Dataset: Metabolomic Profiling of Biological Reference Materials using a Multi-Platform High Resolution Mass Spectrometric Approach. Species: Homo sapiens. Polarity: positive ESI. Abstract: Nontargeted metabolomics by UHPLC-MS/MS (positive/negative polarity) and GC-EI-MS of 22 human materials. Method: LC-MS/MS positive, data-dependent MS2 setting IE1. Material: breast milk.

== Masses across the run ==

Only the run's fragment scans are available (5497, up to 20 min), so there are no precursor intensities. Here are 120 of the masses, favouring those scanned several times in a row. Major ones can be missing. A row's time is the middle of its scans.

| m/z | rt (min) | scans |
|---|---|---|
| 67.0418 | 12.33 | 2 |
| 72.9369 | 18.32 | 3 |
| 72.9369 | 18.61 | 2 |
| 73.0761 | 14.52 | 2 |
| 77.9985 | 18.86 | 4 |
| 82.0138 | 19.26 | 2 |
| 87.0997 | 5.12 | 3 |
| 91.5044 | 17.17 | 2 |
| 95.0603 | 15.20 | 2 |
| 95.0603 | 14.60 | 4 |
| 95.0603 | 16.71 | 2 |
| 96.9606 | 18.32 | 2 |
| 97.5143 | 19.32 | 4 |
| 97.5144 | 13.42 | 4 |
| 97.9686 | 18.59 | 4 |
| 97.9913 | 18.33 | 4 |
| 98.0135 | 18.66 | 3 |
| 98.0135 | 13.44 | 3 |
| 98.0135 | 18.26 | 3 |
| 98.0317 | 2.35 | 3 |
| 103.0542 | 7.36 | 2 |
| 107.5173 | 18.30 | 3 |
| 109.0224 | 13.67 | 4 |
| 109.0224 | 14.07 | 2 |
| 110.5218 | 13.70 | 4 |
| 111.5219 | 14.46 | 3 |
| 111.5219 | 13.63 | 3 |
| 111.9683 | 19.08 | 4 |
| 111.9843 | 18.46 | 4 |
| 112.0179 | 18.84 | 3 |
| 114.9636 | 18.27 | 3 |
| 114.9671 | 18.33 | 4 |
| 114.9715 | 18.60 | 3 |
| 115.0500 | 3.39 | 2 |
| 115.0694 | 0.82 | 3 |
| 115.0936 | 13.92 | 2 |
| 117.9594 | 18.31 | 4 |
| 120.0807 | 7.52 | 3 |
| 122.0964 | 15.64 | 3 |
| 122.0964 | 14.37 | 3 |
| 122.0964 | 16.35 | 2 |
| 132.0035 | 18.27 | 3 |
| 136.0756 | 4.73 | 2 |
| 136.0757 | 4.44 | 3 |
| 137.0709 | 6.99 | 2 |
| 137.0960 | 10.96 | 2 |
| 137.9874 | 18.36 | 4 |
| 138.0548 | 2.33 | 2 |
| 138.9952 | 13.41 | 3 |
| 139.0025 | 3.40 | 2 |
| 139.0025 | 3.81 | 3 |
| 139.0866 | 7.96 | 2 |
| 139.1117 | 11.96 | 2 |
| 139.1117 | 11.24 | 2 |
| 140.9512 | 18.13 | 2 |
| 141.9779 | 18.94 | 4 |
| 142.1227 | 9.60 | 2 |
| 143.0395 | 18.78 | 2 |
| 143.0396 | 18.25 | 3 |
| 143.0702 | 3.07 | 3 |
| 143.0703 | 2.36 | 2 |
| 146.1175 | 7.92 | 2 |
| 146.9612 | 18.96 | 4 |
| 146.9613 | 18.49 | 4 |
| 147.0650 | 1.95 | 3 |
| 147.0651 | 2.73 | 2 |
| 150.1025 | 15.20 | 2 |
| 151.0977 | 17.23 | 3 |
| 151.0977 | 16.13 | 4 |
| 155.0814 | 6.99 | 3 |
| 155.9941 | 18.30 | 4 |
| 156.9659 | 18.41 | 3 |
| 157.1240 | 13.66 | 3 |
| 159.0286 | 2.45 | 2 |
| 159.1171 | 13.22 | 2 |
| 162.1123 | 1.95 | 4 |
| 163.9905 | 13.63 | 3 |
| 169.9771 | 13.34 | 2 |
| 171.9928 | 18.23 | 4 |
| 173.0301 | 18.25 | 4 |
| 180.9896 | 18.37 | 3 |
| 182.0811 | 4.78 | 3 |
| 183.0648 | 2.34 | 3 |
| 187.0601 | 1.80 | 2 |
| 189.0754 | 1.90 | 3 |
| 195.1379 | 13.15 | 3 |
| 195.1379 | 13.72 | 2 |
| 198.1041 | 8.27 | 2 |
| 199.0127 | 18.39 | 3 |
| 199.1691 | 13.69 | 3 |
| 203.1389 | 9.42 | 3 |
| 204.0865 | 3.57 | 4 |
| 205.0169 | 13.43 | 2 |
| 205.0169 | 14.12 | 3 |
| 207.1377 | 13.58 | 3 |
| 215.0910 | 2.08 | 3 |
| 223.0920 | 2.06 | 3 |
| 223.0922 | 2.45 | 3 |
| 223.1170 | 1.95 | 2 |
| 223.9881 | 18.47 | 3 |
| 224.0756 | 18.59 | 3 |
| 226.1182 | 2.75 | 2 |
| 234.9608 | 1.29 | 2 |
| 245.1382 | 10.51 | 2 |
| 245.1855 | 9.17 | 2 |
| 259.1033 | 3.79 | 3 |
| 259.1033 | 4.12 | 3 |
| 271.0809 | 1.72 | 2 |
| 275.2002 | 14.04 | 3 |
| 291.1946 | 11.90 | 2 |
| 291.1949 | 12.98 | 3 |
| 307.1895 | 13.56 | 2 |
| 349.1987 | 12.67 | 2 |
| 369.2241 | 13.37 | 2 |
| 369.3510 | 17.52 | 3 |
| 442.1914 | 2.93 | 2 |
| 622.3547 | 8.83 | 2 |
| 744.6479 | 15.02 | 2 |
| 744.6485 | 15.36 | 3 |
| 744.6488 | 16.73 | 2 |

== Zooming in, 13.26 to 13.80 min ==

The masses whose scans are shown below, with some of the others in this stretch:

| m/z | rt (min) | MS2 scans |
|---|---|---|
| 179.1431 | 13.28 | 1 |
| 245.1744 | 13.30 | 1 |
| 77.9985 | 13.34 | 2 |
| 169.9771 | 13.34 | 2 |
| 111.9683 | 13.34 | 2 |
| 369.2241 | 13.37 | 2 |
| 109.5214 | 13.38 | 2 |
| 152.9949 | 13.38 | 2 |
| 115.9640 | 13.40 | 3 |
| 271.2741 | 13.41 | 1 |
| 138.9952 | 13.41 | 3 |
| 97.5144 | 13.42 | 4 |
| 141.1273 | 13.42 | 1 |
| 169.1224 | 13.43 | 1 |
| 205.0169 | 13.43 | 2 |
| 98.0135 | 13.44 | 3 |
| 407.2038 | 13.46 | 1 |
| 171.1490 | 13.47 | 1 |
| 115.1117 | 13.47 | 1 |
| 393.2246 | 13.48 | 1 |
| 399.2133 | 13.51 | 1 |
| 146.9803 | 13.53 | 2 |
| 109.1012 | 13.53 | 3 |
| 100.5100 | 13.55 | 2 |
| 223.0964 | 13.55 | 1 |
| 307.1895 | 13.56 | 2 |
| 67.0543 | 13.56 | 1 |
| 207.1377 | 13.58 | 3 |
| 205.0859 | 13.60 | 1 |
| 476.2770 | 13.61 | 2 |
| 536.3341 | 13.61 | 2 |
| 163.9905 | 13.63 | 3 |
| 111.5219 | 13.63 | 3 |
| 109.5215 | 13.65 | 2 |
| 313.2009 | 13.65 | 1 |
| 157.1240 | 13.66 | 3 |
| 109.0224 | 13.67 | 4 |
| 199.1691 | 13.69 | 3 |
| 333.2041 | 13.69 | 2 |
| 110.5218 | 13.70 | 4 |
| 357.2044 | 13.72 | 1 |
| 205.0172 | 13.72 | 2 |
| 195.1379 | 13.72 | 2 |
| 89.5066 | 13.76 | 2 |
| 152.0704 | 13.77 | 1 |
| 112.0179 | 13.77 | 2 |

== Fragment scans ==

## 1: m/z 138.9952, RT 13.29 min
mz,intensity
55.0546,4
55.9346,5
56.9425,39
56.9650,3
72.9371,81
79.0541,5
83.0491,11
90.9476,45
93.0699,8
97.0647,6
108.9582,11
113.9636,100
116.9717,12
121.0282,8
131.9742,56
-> Reads as inorganic or metal-containing ion. Estimated probability 0.80.

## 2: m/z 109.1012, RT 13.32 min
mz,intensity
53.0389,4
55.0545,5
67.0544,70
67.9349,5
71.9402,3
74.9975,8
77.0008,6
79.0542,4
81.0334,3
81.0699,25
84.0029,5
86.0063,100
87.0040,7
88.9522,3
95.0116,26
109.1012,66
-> Ion formula probably C8H13+. Possibly formed in the source.

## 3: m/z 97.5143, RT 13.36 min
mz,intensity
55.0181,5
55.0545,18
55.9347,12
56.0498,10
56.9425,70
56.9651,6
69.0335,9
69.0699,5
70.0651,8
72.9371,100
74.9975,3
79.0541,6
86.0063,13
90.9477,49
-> Formula: undetermined. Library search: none.

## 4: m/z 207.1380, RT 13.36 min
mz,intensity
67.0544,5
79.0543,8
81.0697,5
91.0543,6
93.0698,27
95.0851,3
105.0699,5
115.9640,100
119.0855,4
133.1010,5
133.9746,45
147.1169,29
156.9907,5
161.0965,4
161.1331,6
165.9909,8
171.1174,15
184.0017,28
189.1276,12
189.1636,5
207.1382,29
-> Composition C13H19O2+; not identified further. Some main peaks are unassigned, so the spectrum may be mixed.

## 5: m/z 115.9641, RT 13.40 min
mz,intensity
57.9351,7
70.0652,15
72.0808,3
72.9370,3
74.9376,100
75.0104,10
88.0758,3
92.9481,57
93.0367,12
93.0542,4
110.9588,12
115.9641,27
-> Reads as inorganic or metal-containing ion. Estimated probability 0.80.

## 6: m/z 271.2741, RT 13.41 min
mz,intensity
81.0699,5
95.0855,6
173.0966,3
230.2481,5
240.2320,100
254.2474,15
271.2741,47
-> Tentatively N-[3-(methylamino)propyl]dodecanamide, CCCCCCCCCCCC(=O)NCCCNC or a related isomer (C16H34N2O, [M+H]+). Estimated probability 0.66.
Peak assignments:
- 271.2741 = C16H35N2O+ precursor
- 254.2474 = C16H32NO+ (NH3 lost)
- 240.2320 = C15H30NO+ (CH5N lost)
- 230.2481 = C14H32NO+ (C2H3N lost)
- 95.0855 = C7H11+
- 81.0699 = C6H9+

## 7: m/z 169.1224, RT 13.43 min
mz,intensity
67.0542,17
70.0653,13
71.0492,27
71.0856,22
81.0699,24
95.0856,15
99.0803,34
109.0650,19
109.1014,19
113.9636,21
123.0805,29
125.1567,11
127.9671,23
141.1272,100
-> Losses from the precursor: CO to 141.1272, C2H6O to 123.0805, C2H4O2 to 109.1014. Fragments with one fitting formula: 141.1272 C9H17O+, 123.0805 C8H11O+, 109.1014 C8H13+, 109.0650 C7H9O+, 99.0803 C6H11O+, 95.0856 C7H11+, 81.0699 C6H9+, 71.0856 C5H11+, 71.0492 C4H7O+, 67.0542 C5H7+. Formula: undetermined. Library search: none.

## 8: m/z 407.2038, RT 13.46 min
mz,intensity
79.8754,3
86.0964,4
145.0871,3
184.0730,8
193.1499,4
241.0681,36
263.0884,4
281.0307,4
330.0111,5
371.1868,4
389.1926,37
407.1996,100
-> Losses from the precursor: H2O to 389.1926. Ranked ion formulas (unconfirmed): C20H32NaO7+ 0.64. If right, neutral C20H32O7, [M+Na]+. Assuming C20H32NaO7+: fragment formulas: 389.1926 C20H30NaO6+, 263.0884 C12H16NaO5+, 241.0681 C9H14NaO6+. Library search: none.

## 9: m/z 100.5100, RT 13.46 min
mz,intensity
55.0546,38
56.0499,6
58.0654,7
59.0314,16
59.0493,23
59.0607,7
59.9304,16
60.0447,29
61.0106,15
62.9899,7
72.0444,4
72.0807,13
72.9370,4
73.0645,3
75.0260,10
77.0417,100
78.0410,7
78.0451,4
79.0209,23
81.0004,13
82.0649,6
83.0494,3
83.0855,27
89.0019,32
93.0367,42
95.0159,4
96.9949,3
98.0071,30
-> Formula: undetermined. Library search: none.

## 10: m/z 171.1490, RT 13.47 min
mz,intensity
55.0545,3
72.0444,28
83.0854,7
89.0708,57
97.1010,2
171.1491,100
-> Ion C9H19N2O+, likely [M+H]+ of C9H18N2O; structure open. Estimated probability 0.90.
Peak assignments:
- 171.1491 = C9H19N2O+ precursor
- 89.0708 = C3H9N2O+ (C6H10 lost)
- 83.0854 = C6H11+ (C3H8N2O lost)
- 72.0444 = C3H6NO+ (C6H13N lost)
- 55.0545 = C4H7+
Possible structures for C9H18N2O [M+H]+ (probability):
- 3-Cyclohexyl-1,1-dimethylurea, CN(C)C(=O)NC1CCCCC1 0.28
- other 0.72

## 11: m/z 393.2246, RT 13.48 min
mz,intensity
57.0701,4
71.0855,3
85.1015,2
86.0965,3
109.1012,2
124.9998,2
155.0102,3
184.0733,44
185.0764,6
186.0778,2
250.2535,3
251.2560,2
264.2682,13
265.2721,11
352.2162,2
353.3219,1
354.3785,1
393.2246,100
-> Fragments with one fitting formula: 86.0965 C5H12N+, 71.0855 C5H11+, 57.0701 C4H9+. Formula: undetermined. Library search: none.

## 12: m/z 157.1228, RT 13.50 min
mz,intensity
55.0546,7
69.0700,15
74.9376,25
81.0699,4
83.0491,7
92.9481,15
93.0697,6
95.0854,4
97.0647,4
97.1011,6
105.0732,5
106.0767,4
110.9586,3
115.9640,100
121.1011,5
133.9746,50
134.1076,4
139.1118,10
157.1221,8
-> Fragments with one fitting formula: 139.1118 C9H15O+, 97.1011 C7H13+, 83.0491 C5H7O+, 69.0700 C5H9+, 55.0546 C4H7+. Formula: undetermined. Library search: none.

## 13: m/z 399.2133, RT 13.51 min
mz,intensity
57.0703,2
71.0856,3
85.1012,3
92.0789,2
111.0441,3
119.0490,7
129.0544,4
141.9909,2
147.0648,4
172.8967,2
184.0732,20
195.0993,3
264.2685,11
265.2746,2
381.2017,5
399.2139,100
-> Fragments with one fitting formula: 129.0544 C6H9O3+, 111.0441 C6H7O2+, 85.1012 C6H13+, 71.0856 C5H11+, 57.0703 C4H9+. Formula: undetermined. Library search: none.

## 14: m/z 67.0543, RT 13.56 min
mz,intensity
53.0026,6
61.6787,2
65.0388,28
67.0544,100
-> Composition C5H7+; not identified further. Possibly formed in the source.

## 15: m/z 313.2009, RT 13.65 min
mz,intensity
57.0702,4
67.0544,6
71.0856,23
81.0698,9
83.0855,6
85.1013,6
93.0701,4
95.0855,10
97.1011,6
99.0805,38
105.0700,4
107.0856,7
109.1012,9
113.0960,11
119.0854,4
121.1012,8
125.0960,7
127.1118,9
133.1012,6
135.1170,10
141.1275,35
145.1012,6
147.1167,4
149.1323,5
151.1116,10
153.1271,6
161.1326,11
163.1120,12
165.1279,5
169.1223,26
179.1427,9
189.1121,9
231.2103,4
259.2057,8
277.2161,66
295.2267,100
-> Ion C17H29O5+, likely [M+H]+ of C17H28O5; structure open. Some main peaks are unassigned, so the spectrum may be mixed.

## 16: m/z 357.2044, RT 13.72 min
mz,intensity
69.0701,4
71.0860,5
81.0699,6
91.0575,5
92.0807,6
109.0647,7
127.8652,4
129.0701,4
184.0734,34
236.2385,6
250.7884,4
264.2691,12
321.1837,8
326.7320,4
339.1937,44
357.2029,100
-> Losses from the precursor: H2O to 339.1937, 2 H2O to 321.1837. Fragments with one fitting formula: 129.0701 C10H9+, 109.0647 C7H9O+, 81.0699 C6H9+, 71.0860 C5H11+, 69.0701 C5H9+. Ranked ion formulas (unconfirmed): C15H34O7P+ 0.22. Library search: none.

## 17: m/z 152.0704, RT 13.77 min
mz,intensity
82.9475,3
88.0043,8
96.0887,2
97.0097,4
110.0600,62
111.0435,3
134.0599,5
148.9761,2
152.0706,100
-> [M+H]+ of C8H9NO2, probably Acetaminophen, CC(=O)Nc1ccc(O)cc1. Estimated probability 0.75. Class: Phenols.
Peak assignments:
- 152.0706 = C8H10NO2+ precursor
- 134.0599 = C8H8NO+ (H2O lost)
- 111.0435 = C6H7O2+ (C2H3N lost)
- 110.0600 = C6H8NO+ (C2H2O lost)
Possible structures for C8H9NO2 [M+H]+ (probability):
- Acetaminophen, CC(=O)Nc1ccc(O)cc1 0.75
- other 0.25

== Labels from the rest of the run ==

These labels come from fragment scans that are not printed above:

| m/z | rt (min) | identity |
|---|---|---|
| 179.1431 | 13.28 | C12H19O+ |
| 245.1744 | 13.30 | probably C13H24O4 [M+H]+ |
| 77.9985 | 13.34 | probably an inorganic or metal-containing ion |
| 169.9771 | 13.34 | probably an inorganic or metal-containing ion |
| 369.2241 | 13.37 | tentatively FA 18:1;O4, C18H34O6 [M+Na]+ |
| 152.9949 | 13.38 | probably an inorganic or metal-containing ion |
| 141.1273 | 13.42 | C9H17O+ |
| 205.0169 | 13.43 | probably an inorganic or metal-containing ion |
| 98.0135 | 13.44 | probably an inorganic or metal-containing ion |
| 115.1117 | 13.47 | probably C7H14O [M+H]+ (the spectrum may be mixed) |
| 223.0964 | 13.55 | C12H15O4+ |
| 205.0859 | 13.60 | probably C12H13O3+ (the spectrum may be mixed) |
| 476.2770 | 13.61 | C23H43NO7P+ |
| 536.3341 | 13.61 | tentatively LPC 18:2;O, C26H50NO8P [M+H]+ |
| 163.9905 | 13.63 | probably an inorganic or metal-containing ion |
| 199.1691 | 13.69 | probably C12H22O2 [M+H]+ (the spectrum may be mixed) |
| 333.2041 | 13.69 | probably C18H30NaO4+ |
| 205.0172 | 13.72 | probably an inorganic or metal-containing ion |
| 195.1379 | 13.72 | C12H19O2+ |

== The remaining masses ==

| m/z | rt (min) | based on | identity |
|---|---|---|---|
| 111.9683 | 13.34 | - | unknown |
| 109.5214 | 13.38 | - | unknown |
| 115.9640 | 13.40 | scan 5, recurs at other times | probably an inorganic or metal-containing ion (perhaps background, or a peak's tail) |
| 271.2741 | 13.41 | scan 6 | tentatively N-[3-(methylamino)propyl]dodecanamide or an isomer, C16H34N2O [M+H]+, usually a lab contaminant |
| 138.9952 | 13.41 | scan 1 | probably an inorganic or metal-containing ion |
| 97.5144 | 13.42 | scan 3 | unknown |
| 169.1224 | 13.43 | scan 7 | unknown |
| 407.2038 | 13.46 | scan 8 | unknown |
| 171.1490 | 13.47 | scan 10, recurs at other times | probably C9H18N2O [M+H]+ (perhaps background, or a peak's tail) |
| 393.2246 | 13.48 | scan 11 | unknown |
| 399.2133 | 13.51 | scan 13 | unknown |
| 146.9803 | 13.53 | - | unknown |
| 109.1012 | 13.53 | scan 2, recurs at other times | tentatively C8H13+ (perhaps background, or a peak's tail) |
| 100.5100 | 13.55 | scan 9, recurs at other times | unknown (perhaps background, or a peak's tail) |
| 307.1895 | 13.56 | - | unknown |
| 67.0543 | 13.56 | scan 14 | probably C5H7+ |
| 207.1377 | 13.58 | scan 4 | probably C13H19O2+ (the spectrum may be mixed) |
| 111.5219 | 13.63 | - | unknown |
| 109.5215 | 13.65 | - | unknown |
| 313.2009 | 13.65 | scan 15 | probably C17H28O5 [M+H]+ (the spectrum may be mixed) |
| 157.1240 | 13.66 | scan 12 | unknown |
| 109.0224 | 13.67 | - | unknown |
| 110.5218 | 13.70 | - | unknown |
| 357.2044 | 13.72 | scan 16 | unknown |
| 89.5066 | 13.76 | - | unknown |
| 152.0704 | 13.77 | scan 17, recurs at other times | likely Acetaminophen, C8H9NO2 [M+H]+ (perhaps background, or a peak's tail) |
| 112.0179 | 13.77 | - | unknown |